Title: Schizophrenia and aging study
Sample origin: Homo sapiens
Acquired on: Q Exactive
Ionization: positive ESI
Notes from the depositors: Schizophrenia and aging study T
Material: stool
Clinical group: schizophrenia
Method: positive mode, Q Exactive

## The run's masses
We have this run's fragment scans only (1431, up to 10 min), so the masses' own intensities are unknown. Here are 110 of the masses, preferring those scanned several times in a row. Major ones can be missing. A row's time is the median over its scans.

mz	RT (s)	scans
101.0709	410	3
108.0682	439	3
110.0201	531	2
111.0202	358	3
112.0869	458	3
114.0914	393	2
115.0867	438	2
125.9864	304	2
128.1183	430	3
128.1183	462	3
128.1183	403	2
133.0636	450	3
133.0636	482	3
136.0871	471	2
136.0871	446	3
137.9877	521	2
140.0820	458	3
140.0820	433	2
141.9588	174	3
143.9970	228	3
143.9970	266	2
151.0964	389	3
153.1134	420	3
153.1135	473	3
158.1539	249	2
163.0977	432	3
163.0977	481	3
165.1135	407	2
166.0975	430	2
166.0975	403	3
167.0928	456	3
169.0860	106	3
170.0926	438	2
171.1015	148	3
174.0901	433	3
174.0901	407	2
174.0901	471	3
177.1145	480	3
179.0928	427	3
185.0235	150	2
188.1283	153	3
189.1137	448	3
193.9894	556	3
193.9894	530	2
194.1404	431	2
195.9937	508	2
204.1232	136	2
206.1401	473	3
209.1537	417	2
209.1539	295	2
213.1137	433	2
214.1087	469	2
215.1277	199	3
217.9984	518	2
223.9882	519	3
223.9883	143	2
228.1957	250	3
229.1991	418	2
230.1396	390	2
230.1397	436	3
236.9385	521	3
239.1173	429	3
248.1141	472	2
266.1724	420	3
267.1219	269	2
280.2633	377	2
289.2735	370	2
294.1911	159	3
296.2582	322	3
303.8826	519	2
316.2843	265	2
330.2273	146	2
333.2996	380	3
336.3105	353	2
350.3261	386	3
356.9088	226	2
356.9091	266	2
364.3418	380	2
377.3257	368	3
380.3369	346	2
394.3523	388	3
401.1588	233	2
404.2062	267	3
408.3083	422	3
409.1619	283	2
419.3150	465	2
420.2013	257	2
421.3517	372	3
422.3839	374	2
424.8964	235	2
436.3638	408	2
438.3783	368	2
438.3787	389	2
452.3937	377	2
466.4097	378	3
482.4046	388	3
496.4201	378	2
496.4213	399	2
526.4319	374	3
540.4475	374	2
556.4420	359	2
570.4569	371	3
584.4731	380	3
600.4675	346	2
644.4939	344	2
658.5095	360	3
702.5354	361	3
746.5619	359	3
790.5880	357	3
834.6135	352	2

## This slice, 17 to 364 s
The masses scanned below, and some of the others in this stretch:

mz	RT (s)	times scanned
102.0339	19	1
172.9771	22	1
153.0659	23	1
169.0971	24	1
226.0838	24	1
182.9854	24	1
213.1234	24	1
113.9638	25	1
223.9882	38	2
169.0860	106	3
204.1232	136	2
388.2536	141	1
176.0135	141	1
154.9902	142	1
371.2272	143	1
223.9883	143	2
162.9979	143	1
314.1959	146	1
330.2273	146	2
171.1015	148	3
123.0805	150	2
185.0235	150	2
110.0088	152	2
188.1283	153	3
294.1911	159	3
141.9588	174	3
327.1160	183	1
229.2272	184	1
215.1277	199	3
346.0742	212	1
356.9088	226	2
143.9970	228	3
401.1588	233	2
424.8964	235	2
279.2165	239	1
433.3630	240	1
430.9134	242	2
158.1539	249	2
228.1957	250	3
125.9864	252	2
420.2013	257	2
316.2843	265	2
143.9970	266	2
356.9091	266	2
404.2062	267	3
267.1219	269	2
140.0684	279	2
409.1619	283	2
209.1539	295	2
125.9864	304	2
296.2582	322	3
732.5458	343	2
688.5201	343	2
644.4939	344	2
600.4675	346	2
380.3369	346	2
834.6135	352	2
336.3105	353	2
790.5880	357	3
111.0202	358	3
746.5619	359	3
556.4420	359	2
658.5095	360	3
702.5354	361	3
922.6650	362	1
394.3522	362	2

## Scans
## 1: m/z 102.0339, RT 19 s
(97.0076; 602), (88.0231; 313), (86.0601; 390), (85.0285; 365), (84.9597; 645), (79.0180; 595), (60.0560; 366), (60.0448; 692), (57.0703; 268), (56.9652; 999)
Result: Formula: undetermined. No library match.

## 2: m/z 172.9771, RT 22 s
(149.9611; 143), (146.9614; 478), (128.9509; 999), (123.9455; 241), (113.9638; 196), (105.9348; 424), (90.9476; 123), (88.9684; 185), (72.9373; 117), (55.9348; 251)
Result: Likely inorganic or metal-containing ion. (p = 0.80)

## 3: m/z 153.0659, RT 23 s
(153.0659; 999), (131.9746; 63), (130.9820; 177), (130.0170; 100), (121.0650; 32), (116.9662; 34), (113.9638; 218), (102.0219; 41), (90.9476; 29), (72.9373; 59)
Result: Ion formula C7H9N2O2+; adduct and structure open.

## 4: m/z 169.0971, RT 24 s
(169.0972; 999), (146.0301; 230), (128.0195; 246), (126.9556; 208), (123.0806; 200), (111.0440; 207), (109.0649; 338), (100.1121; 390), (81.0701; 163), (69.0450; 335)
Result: Ion C8H13N2O2+, likely [M+H]+ of C8H12N2O2; structure open.

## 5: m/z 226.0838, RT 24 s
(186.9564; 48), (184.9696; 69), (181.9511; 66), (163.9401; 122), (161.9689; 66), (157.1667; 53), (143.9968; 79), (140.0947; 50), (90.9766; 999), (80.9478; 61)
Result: Best ion formula, uncertain: C12H13NNaO2+. This ion alone may not settle the call. Some main peaks are unassigned, so the spectrum may be mixed.

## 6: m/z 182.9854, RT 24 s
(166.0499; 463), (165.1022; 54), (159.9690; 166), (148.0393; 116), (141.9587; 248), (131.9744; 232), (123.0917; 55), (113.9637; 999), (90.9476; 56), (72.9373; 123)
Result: Likely inorganic or metal-containing ion. (p = 0.80)

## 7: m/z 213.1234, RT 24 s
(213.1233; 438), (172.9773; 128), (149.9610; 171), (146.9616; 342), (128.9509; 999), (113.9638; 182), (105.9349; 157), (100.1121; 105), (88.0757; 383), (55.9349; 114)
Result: Ion formula C10H17N2O3+; adduct and structure open. This scan alone may not settle the call. Some main peaks are unassigned, so the spectrum may be mixed.

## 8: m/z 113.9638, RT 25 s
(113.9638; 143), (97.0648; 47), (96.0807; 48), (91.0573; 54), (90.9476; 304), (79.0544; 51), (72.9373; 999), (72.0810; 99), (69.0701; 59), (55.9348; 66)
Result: Probably not a sample metabolite as such: iron adduct ion, FeC2H4NO+. (p = 0.97)

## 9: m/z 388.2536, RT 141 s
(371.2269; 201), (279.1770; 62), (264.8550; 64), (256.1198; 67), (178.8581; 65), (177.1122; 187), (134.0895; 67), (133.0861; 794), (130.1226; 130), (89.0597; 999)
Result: Likely Octaethylene glycol, OCCOCCOCCOCCOCCOCCOCCOCCO (C16H34O9, [M+NH4]+). (p = 0.88).
Fragment ions:
- m/z 89.0597 C4H9O2+ (piece *CCOCCO)
- m/z 133.0861 C6H13O3+ (piece *CCOCCOCCO)
- m/z 177.1122 C8H17O4+ (piece *CCOCCOCCOCCO)
- m/z 371.2269 C16H35O9+ (loss of NH3)
Possible structures for C16H34O9 [M+NH4]+ (probability):
- Octaethylene glycol, OCCOCCOCCOCCOCCOCCOCCOCCO 88%
- something else 12%

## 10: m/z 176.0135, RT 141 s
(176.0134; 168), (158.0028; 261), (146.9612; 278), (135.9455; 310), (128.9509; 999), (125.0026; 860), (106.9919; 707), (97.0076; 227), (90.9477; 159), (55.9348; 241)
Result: Likely inorganic or metal-containing ion. This scan alone may not settle the call. (p = 0.78)

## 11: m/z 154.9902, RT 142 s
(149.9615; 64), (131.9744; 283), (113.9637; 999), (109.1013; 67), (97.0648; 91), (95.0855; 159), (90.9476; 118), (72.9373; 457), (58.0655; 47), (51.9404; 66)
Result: Likely inorganic or metal-containing ion. (p = 0.80)

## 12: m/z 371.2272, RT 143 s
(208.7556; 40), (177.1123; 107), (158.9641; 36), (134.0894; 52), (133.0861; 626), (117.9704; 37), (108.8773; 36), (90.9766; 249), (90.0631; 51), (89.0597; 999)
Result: Comes out with scan 9, and together they fit one molecule, C16H34O9, as [M+NH4]+ there and [M+H]+ here. Likely Octaethylene glycol, OCCOCCOCCOCCOCCOCCOCCOCCO (C16H34O9, [M+H]+). This scan alone may not settle the call. (p = 0.75).
Fragment ions:
- m/z 89.0597 C4H9O2+ (piece *CCOCCO)
- m/z 133.0861 C6H13O3+ (piece *CCOCCOCCO)
- m/z 177.1123 C8H17O4+ (piece *CCOCCOCCOCCO)
Possible structures for C16H34O9 [M+H]+ (probability):
- Octaethylene glycol, OCCOCCOCCOCCOCCOCCOCCOCCO 75%
- something else 25%

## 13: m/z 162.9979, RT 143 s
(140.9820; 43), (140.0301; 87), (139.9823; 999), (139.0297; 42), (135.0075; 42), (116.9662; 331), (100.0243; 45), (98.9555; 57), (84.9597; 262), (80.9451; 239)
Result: Likely inorganic or metal-containing ion. (p = 0.80)

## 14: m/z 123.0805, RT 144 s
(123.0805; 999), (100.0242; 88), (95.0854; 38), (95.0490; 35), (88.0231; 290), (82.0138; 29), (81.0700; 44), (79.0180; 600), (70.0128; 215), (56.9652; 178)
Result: Ion formula C8H11O+; adduct and structure open. Possibly formed in the source.

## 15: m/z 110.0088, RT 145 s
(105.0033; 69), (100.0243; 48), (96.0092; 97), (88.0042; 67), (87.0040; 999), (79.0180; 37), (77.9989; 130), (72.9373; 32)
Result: Probably not a sample metabolite as such: magnesium adduct ion, MgC3H4NO2+. (p = 0.94)

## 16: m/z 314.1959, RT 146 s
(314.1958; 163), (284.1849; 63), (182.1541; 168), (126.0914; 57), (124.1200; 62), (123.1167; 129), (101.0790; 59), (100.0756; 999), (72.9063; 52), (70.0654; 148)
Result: Ion C16H28NO5+, likely [M+H]+ of C16H27NO5; structure open. (p = 0.79).
Fragment ions:
- m/z 70.0654 C4H8N+
- m/z 100.0756 C5H10NO+
- m/z 123.1167 C9H15+ (loss of C7H13NO5)
- m/z 126.0914 C7H12NO+ (loss of C9H16O4)
- m/z 182.1541 C11H20NO+ (loss of C5H8O4)
- m/z 284.1849 C15H26NO4+ (loss of CH2O)
- m/z 314.1958 C16H28NO5+ (precursor)
Possible structures for C16H27NO5 [M+H]+ (probability):
- CCCCC1(C(=O)OCC)CC(CN2CCOCC2)OC1=O 44%
- 4-(2-cycloheptyloxypropanoylamino)oxane-4-carboxylic acid, CC(OC1CCCCCC1)C(=O)NC1(C(=O)O)CCOCC1 3%
- something else 53%

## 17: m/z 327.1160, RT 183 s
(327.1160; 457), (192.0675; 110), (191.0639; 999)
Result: Best ion formula, uncertain: C18H19N2O2S+. (p = 0.67).
Fragment ions:
- m/z 191.0639 C10H11N2S+ (loss of C8H8O2)
- m/z 327.1160 C18H19N2O2S+ (precursor)

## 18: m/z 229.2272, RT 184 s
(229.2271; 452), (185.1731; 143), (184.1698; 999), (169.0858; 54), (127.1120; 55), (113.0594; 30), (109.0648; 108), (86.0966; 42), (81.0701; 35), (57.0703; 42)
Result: Likely N-[3-(dimethylamino)propyl]octanamide, CCCCCCCC(=O)NCCCN(C)C (C13H28N2O, [M+H]+). (p = 0.76).
Fragment ions:
- m/z 57.0703 C4H9+ (piece *CCCC)
- m/z 86.0966 C5H12N+ (piece *CCCN(C)C)
- m/z 109.0648 C7H9O+
- m/z 127.1120 C8H15O+ (piece *C(=O)CCCCCCC)
- m/z 184.1698 C11H22NO+ (loss of C2H7N)
- m/z 229.2271 C13H29N2O+ (precursor)
Possible structures for C13H28N2O [M+H]+ (probability):
- N-[3-(dimethylamino)propyl]octanamide, CCCCCCCC(=O)NCCCN(C)C 76%
- something else 24%

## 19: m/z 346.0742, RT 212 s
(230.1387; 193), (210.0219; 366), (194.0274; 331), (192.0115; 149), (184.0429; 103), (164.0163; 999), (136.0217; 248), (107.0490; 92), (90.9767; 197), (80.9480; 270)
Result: Tentatively O=C(O)CN1C(=O)C(O)C(c2ccc(O)cc2)Sc2ccccc21 (C17H15NO5S, [M+H]+). (p = 0.64).
Fragment ions:
- m/z 107.0490 C7H7O+
- m/z 136.0217 C7H6NS+
- m/z 164.0163 C8H6NOS+ (loss of C9H10O4)
- m/z 184.0429 C8H10NO2S+ (loss of C9H6O3)
- m/z 192.0115 C9H6NO2S+ (loss of C8H10O3)
- m/z 194.0274 C9H8NO2S+ (loss of C8H8O3)
- m/z 210.0219 C9H8NO3S+ (loss of C8H8O2)
Possible structures for C17H15NO5S [M+H]+ (probability):
- O=C(O)CN1C(=O)C(O)C(c2ccc(O)cc2)Sc2ccccc21 64%
- something else 36%

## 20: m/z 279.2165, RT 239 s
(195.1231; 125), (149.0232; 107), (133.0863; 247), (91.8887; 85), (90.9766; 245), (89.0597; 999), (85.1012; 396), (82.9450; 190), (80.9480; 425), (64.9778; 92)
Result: Ion C14H31O5+, likely [M+H]+ of C14H30O5; structure open. This scan alone may not settle the call. (p = 0.93).
Fragment ions:
- m/z 85.1012 C6H13+ (loss of C8H18O5)
- m/z 89.0597 C4H9O2+ (loss of C10H22O3)
- m/z 133.0863 C6H13O3+ (loss of C8H18O2)
- m/z 195.1231 C8H19O5+ (loss of C6H12)
Possible structures for C14H30O5 [M+H]+ (probability):
- 2-[2-[2-(2-hexoxyethoxy)ethoxy]ethoxy]ethanol, CCCCCCOCCOCCOCCOCCO (in silico) 11%
- 2-[2-[2-[2-(4-methylpentoxy)ethoxy]ethoxy]ethoxy]ethanol, CC(C)CCCOCCOCCOCCOCCO 9%
- 2-[2-[2-[2-(3-methylpentoxy)ethoxy]ethoxy]ethoxy]ethanol, CCC(C)CCOCCOCCOCCOCCO 5%
- something else 75%

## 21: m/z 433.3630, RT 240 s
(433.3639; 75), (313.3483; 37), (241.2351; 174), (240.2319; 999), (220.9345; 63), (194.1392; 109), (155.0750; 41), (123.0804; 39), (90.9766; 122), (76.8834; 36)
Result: Tentative formulas, best first: C23H49N2O5+, score 0.43. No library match.

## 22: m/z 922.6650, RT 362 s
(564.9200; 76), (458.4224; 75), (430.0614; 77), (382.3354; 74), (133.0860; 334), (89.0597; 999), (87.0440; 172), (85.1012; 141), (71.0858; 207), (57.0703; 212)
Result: Tentatively CCCCCCCCCCCCCOCCOCCOCCOCCOCCOCCOCCOCCOCCOCCOCCOCCOCCOCCOCCOCCO or a related isomer (C45H92O17, [M+NH4]+). (p = 0.51).
Fragment ions:
- m/z 57.0703 C4H9+
- m/z 71.0858 C5H11+
- m/z 85.1012 C6H13+
- m/z 87.0440 C4H7O2+
- m/z 89.0597 C4H9O2+
- m/z 133.0860 C6H13O3+
Possible structures for C45H92O17 [M+NH4]+ (probability):
- CCCCCCCCCCCCCOCCOCCOCCOCCOCCOCCOCCOCCOCCOCCOCCOCCOCCOCCOCCOCCO 33%
- CC(C)CCCCCCCCCCOCCOCCOCCOCCOCCOCCOCCOCCOCCOCCOCCOCCOCCOCCOCCOCCO 9%
- something else 58%

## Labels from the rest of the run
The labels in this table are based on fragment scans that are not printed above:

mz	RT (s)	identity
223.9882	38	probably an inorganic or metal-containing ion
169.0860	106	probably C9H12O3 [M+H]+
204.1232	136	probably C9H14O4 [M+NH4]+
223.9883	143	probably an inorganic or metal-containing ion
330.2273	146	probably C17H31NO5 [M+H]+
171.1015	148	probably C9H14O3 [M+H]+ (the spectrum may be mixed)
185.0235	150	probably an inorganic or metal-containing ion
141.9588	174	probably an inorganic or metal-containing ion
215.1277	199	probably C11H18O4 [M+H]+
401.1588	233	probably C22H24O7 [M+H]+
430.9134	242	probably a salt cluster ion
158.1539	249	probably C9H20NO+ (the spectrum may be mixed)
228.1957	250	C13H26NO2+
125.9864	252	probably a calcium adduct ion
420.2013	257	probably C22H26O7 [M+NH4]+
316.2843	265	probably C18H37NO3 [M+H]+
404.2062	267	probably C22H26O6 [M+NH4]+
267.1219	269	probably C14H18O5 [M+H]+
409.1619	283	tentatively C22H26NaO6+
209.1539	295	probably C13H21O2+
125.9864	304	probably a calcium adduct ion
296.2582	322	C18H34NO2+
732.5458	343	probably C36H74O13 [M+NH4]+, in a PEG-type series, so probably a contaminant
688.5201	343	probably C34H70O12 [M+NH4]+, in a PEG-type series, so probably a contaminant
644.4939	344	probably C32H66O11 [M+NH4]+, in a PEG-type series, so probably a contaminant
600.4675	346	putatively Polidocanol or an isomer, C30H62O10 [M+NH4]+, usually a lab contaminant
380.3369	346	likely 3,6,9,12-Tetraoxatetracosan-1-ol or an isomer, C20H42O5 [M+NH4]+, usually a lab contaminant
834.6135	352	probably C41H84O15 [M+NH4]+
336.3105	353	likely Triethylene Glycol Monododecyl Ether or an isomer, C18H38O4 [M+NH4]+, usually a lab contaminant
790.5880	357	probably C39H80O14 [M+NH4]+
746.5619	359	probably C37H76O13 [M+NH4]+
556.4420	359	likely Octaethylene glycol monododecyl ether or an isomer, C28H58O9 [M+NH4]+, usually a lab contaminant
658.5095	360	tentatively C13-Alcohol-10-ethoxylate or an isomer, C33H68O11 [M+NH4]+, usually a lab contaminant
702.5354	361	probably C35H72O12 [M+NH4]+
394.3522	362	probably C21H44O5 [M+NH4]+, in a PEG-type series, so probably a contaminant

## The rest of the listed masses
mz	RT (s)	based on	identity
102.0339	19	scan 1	no label
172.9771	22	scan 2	probably an inorganic or metal-containing ion
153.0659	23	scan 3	probably C7H9N2O2+
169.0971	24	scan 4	probably C8H12N2O2 [M+H]+
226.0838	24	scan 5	tentatively C12H13NNaO2+ (the spectrum may be mixed)
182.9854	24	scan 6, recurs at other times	probably an inorganic or metal-containing ion (perhaps background, or a peak's tail)
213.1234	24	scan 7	probably C10H17N2O3+ (the spectrum may be mixed)
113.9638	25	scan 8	probably an iron adduct ion
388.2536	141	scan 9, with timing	probably [M+NH4]+ of the molecule that gives 371.2272 (likely Octaethylene glycol), usually a lab contaminant
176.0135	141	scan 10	probably an inorganic or metal-containing ion
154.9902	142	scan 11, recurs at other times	probably an inorganic or metal-containing ion (perhaps background, or a peak's tail)
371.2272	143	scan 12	likely Octaethylene glycol, C16H34O9 [M+H]+, usually a lab contaminant
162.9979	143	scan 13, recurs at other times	probably an inorganic or metal-containing ion (perhaps background, or a peak's tail)
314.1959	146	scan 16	probably C16H27NO5 [M+H]+
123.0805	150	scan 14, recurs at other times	probably C8H11O+ (perhaps background, or a peak's tail)
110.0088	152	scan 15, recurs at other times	probably a magnesium adduct ion (perhaps background, or a peak's tail)
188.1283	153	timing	probably [M+NH4]+ of the molecule that gives 171.1015 (C9H14O3)
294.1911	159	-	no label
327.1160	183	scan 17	tentatively C18H19N2O2S+
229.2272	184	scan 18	likely N-[3-(dimethylamino)propyl]octanamide, C13H28N2O [M+H]+, usually a lab contaminant
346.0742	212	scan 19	tentatively O=C(O)CN1C(=O)C(O)C(c2ccc(O)cc2)Sc2ccccc21, C17H15NO5S [M+H]+
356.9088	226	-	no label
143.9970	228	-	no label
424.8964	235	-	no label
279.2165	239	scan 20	probably C14H30O5 [M+H]+
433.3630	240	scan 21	no label
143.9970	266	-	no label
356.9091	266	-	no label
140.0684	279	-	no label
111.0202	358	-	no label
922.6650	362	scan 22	tentatively CCCCCCCCCCCCCOCCOCCOCCOCCOCCOCCOCCOCCOCCOCCOCCOCCOCCOCCOCCOCCO or an isomer, C45H92O17 [M+NH4]+, usually a lab contaminant

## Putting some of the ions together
- At 143 s, 2 masses probably come from one molecule, likely Octaethylene glycol (C16H34O9), usually a lab contaminant: 371.2272 [M+H]+ and 388.2536 [M+NH4]+.
- At 148 s, 2 masses probably come from one molecule, C9H14O3: 171.1015 [M+H]+ and 188.1283 [M+NH4]+.